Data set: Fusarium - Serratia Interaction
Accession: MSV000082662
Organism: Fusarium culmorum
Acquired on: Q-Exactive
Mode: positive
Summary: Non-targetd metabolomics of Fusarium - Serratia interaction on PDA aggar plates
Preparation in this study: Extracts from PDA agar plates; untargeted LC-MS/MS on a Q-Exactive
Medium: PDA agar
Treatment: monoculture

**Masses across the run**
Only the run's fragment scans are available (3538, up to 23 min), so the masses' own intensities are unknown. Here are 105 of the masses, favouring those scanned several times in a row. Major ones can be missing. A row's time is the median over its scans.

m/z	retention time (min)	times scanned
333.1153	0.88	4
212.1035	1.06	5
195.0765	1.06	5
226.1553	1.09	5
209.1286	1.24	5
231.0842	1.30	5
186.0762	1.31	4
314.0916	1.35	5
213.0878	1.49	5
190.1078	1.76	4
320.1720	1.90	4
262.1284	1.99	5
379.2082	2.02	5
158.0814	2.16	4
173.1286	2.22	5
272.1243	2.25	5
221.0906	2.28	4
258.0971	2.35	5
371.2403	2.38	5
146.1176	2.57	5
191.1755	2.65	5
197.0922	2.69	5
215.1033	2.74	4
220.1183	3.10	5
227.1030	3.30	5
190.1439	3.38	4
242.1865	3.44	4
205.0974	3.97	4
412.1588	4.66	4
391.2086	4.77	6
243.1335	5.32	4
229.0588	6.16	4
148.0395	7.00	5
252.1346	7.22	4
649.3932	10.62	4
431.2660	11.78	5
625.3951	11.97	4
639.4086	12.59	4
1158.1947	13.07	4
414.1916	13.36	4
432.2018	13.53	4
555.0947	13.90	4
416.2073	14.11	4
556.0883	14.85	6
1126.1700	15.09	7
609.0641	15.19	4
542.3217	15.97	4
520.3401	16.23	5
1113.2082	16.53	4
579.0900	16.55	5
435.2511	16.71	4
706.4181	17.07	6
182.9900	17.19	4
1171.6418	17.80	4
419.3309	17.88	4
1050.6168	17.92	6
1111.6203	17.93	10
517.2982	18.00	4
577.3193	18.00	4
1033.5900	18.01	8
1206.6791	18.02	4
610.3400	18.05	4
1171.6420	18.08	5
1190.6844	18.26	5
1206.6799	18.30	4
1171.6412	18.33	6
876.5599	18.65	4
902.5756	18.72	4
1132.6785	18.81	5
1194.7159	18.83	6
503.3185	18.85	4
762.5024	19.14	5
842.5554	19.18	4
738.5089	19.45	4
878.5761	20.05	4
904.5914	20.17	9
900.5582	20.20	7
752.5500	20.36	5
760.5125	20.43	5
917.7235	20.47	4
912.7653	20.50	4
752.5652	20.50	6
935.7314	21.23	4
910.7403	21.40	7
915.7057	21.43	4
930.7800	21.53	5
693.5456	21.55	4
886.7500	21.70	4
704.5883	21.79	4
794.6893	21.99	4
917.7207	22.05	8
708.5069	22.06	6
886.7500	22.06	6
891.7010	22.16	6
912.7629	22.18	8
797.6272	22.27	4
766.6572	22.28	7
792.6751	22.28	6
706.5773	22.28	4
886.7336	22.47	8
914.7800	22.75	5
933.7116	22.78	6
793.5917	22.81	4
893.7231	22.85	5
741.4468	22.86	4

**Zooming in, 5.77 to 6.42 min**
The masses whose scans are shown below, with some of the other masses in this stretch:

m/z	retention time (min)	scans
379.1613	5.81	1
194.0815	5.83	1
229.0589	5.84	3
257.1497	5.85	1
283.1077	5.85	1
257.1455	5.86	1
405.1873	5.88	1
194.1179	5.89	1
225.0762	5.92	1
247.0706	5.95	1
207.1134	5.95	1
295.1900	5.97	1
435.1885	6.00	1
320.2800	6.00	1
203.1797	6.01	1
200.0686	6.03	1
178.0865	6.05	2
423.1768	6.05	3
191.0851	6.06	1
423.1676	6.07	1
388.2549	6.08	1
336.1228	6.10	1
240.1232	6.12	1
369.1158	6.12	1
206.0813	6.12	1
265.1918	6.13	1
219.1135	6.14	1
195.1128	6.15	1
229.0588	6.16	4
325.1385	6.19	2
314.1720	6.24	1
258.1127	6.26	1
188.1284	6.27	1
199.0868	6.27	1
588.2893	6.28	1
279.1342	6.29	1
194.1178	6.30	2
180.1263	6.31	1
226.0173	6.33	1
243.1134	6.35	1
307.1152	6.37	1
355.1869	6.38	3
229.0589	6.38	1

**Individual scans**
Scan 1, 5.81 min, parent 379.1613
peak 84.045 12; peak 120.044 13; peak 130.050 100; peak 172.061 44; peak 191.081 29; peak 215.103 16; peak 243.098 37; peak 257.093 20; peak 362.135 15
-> Precursor ion composition C17H23N4O6+; no structure assigned.
Peak formulas, by exact mass: 84.045 = C4H6NO+; 120.044 = C7H6NO+; 130.050 = C5H8NO3+; 172.061 = C7H10NO4+; 191.081 = C10H11N2O2+ (C7H12N2O4 lost); 215.103 = C9H15N2O4+ (C8H8N2O2 lost); 243.098 = C10H15N2O5+ (C7H8N2O lost); 257.093 = C14H13N2O3+ (C3H10N2O3 lost); 362.135 = C17H20N3O6+ (NH3 lost)

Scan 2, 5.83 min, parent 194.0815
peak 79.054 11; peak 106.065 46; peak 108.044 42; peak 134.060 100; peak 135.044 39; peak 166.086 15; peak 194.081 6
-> The ion is C10H12NO3+. Estimated probability 0.99.
Peak formulas, by exact mass: 79.054 = C6H7+ (C4H5NO3 lost); 106.065 = C7H8N+ (C3H4O3 lost); 108.044 = C6H6NO+ (C4H6O2 lost); 134.060 = C8H8NO+ (C2H4O2 lost); 135.044 = C8H7O2+ (C2H5NO lost); 166.086 = C9H12NO2+ (CO lost); 194.081 = C10H12NO3+ precursor

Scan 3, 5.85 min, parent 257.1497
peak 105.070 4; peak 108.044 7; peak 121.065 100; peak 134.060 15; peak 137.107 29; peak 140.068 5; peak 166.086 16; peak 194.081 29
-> Ion formula probably C12H21N2O4+. The call may need more than this one scan. Estimated probability 0.83.
Peak formulas, by exact mass: 105.070 = C8H9+ (C4H12N2O4 lost); 108.044 = C6H6NO+ (C6H15NO3 lost); 121.065 = C8H9O+ (C4H12N2O3 lost); 134.060 = C8H8NO+; 137.107 = C8H13N2+ (C4H8O4 lost); 166.086 = C9H12NO2+ (C3H9NO2 lost); 194.081 = C10H12NO3+

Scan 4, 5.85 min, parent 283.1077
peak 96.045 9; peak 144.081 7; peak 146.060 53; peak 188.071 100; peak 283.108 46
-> The ion is C16H15N2O3+. Estimated probability 0.94.
Structure candidates for C16H15N2O3 [M]+, most likely first: 0.23 O=C(O)C(Cc1c[nH]c2ccccc12)[n+]1cccc(O)c1 (in silico); 0.77 not listed
Peak formulas, by exact mass: 96.045 = C5H6NO+ (C11H9NO2 lost); 144.081 = C10H10N+ (C6H5NO3 lost); 146.060 = C9H8NO+ (C7H7NO2 lost); 188.071 = C11H10NO2+ (C5H5NO lost); 283.108 = C16H15N2O3+ precursor

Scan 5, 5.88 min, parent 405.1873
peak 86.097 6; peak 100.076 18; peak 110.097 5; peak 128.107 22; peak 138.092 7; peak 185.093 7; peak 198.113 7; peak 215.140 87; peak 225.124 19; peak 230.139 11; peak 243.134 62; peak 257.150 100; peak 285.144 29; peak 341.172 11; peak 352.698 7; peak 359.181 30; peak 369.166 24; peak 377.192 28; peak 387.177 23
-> Likely formula C17H28N2O9 ([M+H]+, ion C17H29N2O9+). Estimated probability 0.84.
Peak formulas, by exact mass: 86.097 = C5H12N+; 100.076 = C5H10NO+; 110.097 = C7H12N+; 128.107 = C7H14NO+; 138.092 = C8H12NO+; 185.093 = C8H13N2O3+; 198.113 = C10H16NO3+; 215.140 = C10H19N2O3+ (C7H10O6 lost); 225.124 = C11H17N2O3+ (C6H12O6 lost); 230.139 = C11H20NO4+ (C6H9NO5 lost); 243.134 = C11H19N2O4+ (C6H10O5 lost); 257.150 = C12H21N2O4+ (C5H8O5 lost); 285.144 = C13H21N2O5+ (C4H8O4 lost); 341.172 = C16H25N2O6+ (CH2O2 + H2O lost); 359.181 = C16H27N2O7+ (CH2O2 lost); 369.166 = C17H25N2O7+ (2 H2O lost); 377.192 = C16H29N2O8+ (CO lost); 387.177 = C17H27N2O8+ (H2O lost)

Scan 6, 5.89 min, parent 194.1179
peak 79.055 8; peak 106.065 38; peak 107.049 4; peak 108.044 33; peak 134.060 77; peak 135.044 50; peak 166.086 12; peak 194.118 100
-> Likely formula C11H15NO2 ([M+H]+, ion C11H16NO2+). Estimated probability 1.00.
Peak formulas, by exact mass: 79.055 = C6H7+ (C5H9NO2 lost); 106.065 = C7H8N+ (C4H8O2 lost); 107.049 = C7H7O+ (C4H9NO lost); 108.044 = C6H6NO+ (C5H10O lost); 134.060 = C8H8NO+ (C3H8O lost); 135.044 = C8H7O2+ (C3H9N lost); 166.086 = C9H12NO2+ (C2H4 lost); 194.118 = C11H16NO2+ precursor

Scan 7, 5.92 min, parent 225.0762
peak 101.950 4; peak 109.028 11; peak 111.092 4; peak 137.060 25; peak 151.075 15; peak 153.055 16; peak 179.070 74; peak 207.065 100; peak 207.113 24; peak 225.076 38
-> Likely formula C11H12O5 ([M+H]+, ion C11H13O5+). Estimated probability 0.89.
Peak formulas, by exact mass: 109.028 = C6H5O2+ (C5H8O3 lost); 137.060 = C8H9O2+ (C3H4O3 lost); 151.075 = C9H11O2+ (C2H2O3 lost); 153.055 = C8H9O3+ (C3H4O2 lost); 179.070 = C10H11O3+ (CH2O2 lost); 207.065 = C11H11O4+ (H2O lost); 225.076 = C11H13O5+ precursor

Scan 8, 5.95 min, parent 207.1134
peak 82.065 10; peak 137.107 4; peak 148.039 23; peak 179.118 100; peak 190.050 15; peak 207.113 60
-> The ion is C11H15N2O2+. Estimated probability 0.99.
Structure candidates for C11H16N2O3 [M+H-H2O]+, most likely first: 0.13 O=C(O)C1CCCN1C(=O)C1=NCCCC1 (in silico); 0.87 not listed
Peak formulas, by exact mass: 82.065 = C5H8N+ (C6H7NO2 lost); 137.107 = C8H13N2+ (C3H2O2 lost); 148.039 = C8H6NO2+ (C3H9N lost); 179.118 = C10H15N2O+ (CO lost); 207.113 = C11H15N2O2+ precursor

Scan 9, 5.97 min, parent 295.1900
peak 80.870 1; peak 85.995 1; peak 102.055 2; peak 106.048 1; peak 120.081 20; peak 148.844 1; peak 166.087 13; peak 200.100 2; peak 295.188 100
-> By mass alone: 120.081 C8H10N+, 102.055 C4H8NO2+.

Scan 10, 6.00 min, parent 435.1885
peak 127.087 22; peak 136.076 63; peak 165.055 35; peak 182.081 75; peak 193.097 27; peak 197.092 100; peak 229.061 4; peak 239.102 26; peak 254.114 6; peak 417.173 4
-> Likely formula C20H26N4O7 ([M+H]+, ion C20H27N4O7+). Estimated probability 0.98.
Peak formulas, by exact mass: 127.087 = C6H11N2O+; 136.076 = C8H10NO+; 165.055 = C9H9O3+; 182.081 = C9H12NO3+; 193.097 = C10H13N2O2+; 197.092 = C9H13N2O3+; 229.061 = C12H9N2O3+; 239.102 = C11H15N2O4+ (C9H12N2O3 lost); 254.114 = C11H16N3O4+ (C9H11NO3 lost)

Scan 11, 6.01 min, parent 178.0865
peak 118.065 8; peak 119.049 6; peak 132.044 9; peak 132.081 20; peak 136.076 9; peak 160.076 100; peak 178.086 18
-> Likely formula C10H11NO2 ([M+H]+, ion C10H12NO2+). Estimated probability 0.89.
Structure candidates for C10H11NO2 [M+H]+, most likely first: 0.09 3-(2-hydroxyethyl)-1,3-dihydroindol-2-one, O=C1Nc2ccccc2C1CCO; 0.08 3-hydroxy-1,3,4,5-tetrahydro-1-benzazepin-2-one, O=C1Nc2ccccc2CCC1O; 0.04 3a-Hydroxyfuroindoline, OC12CCOC1Nc1ccccc12; 0.03 CC1c2ccccc2NC(=O)C1O (in silico); 0.76 not listed
Peak formulas, by exact mass: 118.065 = C8H8N+ (C2H4O2 lost); 119.049 = C8H7O+ (C2H5NO lost); 132.044 = C8H6NO+ (C2H6O lost); 132.081 = C9H10N+ (CH2O2 lost); 136.076 = C8H10NO+ (C2H2O lost); 160.076 = C10H10NO+ (H2O lost); 178.086 = C10H12NO2+ precursor

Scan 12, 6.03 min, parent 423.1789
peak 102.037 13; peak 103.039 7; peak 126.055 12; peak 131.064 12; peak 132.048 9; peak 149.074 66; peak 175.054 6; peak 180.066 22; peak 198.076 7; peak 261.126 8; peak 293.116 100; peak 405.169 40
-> Likely formula C17H30N2O8S ([M+H]+, ion C17H31N2O8S+). Estimated probability 0.99.
Structure candidates for C17H30N2O8S [M+H]+, most likely first: 0.11 CC(C)(CO)C(O)C(=O)NCCC(=O)NCCSC(=O)CC(O)CCC(=O)O; 0.05 CC(O)(CC(=O)O)CC(=O)SCCNC(=O)CCNC(=O)C(O)C(C)(C)CO (in silico); 0.84 not listed
Peak formulas, by exact mass: 102.037 = C4H8NS+; 103.039 = C4H7O3+; 126.055 = C6H8NO2+; 131.064 = C5H11N2S+; 132.048 = C5H10NOS+; 149.074 = C5H13N2OS+; 180.066 = C9H10NO3+; 198.076 = C9H12NO4+; 261.126 = C11H21N2O3S+ (C6H10O5 lost); 293.116 = C11H21N2O5S+ (C6H10O3 lost); 405.169 = C17H29N2O7S+ (H2O lost)

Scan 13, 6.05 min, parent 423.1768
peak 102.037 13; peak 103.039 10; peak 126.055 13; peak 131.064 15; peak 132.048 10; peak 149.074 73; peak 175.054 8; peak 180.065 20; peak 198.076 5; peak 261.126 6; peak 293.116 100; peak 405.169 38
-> By mass alone: 126.055 C6H8NO2+, 103.039 C4H7O3+.

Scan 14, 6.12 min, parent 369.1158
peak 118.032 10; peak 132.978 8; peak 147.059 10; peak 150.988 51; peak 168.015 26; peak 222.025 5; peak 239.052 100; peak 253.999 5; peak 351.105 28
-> Precursor loses H2O to 351.105. Candidate ion formulas, none certain: C13H25N2O6S2+ 0.32.

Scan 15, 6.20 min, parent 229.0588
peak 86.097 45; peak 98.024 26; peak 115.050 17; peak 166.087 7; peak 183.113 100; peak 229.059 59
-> By mass alone: 115.050 C4H7N2O2+, 98.024 C4H4NO2+.

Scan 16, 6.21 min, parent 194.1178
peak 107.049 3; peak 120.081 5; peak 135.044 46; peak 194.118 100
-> The ion is C11H16NO2+. Estimated probability 0.99.
Structure candidates for C11H16NO2 [M]+, most likely first: 0.15 (4-carboxyphenyl)methyl-trimethylazanium, C[N+](C)(C)Cc1ccc(C(=O)O)cc1; 0.07 C[N+](C)(C)CC(=O)c1ccc(O)cc1 (in silico); 0.78 not listed
Peak formulas, by exact mass: 107.049 = C7H7O+ (C4H9NO lost); 120.081 = C8H10N+ (C3H6O2 lost); 135.044 = C8H7O2+ (C3H9N lost); 194.118 = C11H16NO2+ precursor

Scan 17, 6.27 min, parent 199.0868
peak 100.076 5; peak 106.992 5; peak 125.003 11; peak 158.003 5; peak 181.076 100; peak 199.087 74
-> Likely formula C12H10N2O ([M+H]+, ion C12H11N2O+). Estimated probability 0.97.
Structure candidates for C12H10N2O [M+H]+, most likely first: 0.18 OCc1nccc2c1[nH]c1ccccc12; 0.09 9H-pyrido[3,4-b]indol-3-ylmethanol, OCc1cc2c(cn1)[nH]c1ccccc12; 0.73 not listed
Peak formulas, by exact mass: 181.076 = C12H9N2+ (H2O lost); 199.087 = C12H11N2O+ precursor

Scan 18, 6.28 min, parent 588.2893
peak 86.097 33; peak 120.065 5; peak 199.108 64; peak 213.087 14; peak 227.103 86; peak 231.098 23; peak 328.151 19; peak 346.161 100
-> Tentatively CC(C)CC(N)C(=O)N1CCCC1C(=O)NC(CCC(=O)O)C(=O)NC(C(=O)NC(CCC(=O)O)C(=O)O)C(C)O or a related isomer (C25H41N5O11, [M+H]+). Estimated probability 0.51. Likely class: Polypeptides.
Peak formulas, by exact mass: 86.097 = C5H12N+; 120.065 = C4H10NO3+; 199.108 = C9H15N2O3+; 213.087 = C9H13N2O4+; 227.103 = C10H15N2O4+; 231.098 = C9H15N2O5+; 328.151 = C14H22N3O6+; 346.161 = C14H24N3O7+

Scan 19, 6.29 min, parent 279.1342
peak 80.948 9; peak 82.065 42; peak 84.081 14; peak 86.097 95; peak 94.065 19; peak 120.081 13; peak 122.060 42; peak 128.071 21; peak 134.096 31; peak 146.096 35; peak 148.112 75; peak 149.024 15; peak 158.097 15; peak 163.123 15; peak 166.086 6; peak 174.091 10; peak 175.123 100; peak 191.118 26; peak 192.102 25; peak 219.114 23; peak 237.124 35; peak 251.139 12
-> Ion formula probably C14H19N2O4+. Estimated probability 0.52.
Peak formulas, by exact mass: 82.065 = C5H8N+ (C9H11NO4 lost); 84.081 = C5H10N+ (C9H9NO4 lost); 86.097 = C5H12N+ (C9H7NO4 lost); 94.065 = C6H8N+ (C8H11NO4 lost); 120.081 = C8H10N+ (C6H9NO4 lost); 122.060 = C7H8NO+ (C7H11NO3 lost); 128.071 = C6H10NO2+ (C8H9NO2 lost); 134.096 = C9H12N+ (C5H7NO4 lost); 146.096 = C10H12N+ (C4H7NO4 lost); 148.112 = C10H14N+ (C4H5NO4 lost); 149.024 = C8H5O3+ (C6H14N2O lost); 158.097 = C11H12N+ (C3H7NO4 lost); 163.123 = C10H15N2+ (C4H4O4 lost); 166.086 = C9H12NO2+ (C5H7NO2 lost); 174.091 = C11H12NO+ (C3H7NO3 lost); 175.123 = C11H15N2+ (C3H4O4 lost); 191.118 = C11H15N2O+ (C3H4O3 lost); 192.102 = C11H14NO2+ (C3H5NO2 lost); 219.114 = C12H15N2O2+ (C2H4O2 lost); 237.124 = C12H17N2O3+ (C2H2O lost); 251.139 = C13H19N2O3+ (CO lost)

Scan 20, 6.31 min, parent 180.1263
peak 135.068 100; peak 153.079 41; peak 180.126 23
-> C6H18N3OP, seen as [M+H]+; assigned to Hexamethylphosphoramide, CN(C)P(=O)(N(C)C)N(C)C. Estimated probability 0.94.
Structure candidates for C6H18N3OP [M+H]+, most likely first: 0.94 Hexamethylphosphoramide, CN(C)P(=O)(N(C)C)N(C)C; 0.06 not listed
Peak formulas, by exact mass: 135.068 = C4H12N2OP+ (C2H7N lost); 180.126 = C6H19N3OP+ precursor

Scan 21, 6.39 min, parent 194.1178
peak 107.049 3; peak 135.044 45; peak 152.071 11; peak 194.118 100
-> The ion is C11H16NO2+. Estimated probability 1.00.
Structure candidates for C11H17NO3 [M+H-H2O]+, most likely first: 0.25 isoproterenol, CC(C)NCC(O)c1ccc(O)c(O)c1; 0.75 not listed
Peak formulas, by exact mass: 107.049 = C7H7O+ (C4H9NO lost); 135.044 = C8H7O2+ (C3H9N lost); 152.071 = C8H10NO2+ (C3H6 lost); 194.118 = C11H16NO2+ precursor

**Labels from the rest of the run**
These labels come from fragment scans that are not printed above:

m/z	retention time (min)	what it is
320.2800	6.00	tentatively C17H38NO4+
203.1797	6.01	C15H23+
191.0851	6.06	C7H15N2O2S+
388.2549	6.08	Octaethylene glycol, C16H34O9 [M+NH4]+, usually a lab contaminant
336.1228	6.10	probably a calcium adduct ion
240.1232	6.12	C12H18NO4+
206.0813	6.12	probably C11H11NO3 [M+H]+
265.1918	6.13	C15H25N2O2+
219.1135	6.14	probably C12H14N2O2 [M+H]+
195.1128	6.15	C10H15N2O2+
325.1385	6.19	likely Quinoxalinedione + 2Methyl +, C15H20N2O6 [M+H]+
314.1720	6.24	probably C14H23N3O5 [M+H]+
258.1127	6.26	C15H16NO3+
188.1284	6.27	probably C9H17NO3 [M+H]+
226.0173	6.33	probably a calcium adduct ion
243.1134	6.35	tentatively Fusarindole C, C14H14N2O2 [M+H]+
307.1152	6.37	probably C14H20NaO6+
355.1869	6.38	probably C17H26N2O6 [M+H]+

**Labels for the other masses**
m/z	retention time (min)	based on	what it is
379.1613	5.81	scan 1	C17H23N4O6+
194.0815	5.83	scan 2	C10H12NO3+
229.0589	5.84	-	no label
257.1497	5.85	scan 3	tentatively C12H21N2O4+
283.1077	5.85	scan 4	C16H15N2O3+
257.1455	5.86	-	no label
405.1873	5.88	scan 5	probably C17H28N2O9 [M+H]+
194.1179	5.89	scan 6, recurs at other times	probably C11H15NO2 [M+H]+ (perhaps background, or a peak's tail)
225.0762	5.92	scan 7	probably C11H12O5 [M+H]+
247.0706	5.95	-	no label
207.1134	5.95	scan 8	C11H15N2O2+
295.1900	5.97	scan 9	no label
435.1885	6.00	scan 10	probably C20H26N4O7 [M+H]+
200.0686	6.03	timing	probably [M+Na]+ of the molecule that gives 178.0865 (C10H11NO2)
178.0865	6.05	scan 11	probably C10H11NO2 [M+H]+
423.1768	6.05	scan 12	probably C17H30N2O8S [M+H]+
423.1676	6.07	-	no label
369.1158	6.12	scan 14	no label
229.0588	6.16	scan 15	no label
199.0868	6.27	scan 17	probably C12H10N2O [M+H]+
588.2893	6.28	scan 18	tentatively CC(C)CC(N)C(=O)N1CCCC1C(=O)NC(CCC(=O)O)C(=O)NC(C(=O)NC(CCC(=O)O)C(=O)O)C(C)O or an isomer, C25H41N5O11 [M+H]+
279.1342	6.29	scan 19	tentatively C14H19N2O4+
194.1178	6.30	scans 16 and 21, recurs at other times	C11H16NO2+ (perhaps background, or a peak's tail)
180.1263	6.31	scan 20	Hexamethylphosphoramide, C6H18N3OP [M+H]+, usually a lab contaminant
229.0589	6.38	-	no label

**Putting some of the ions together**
- At 6.05 min, 2 masses probably come from one molecule, C10H11NO2: 178.0865 [M+H]+ and 200.0686 [M+Na]+.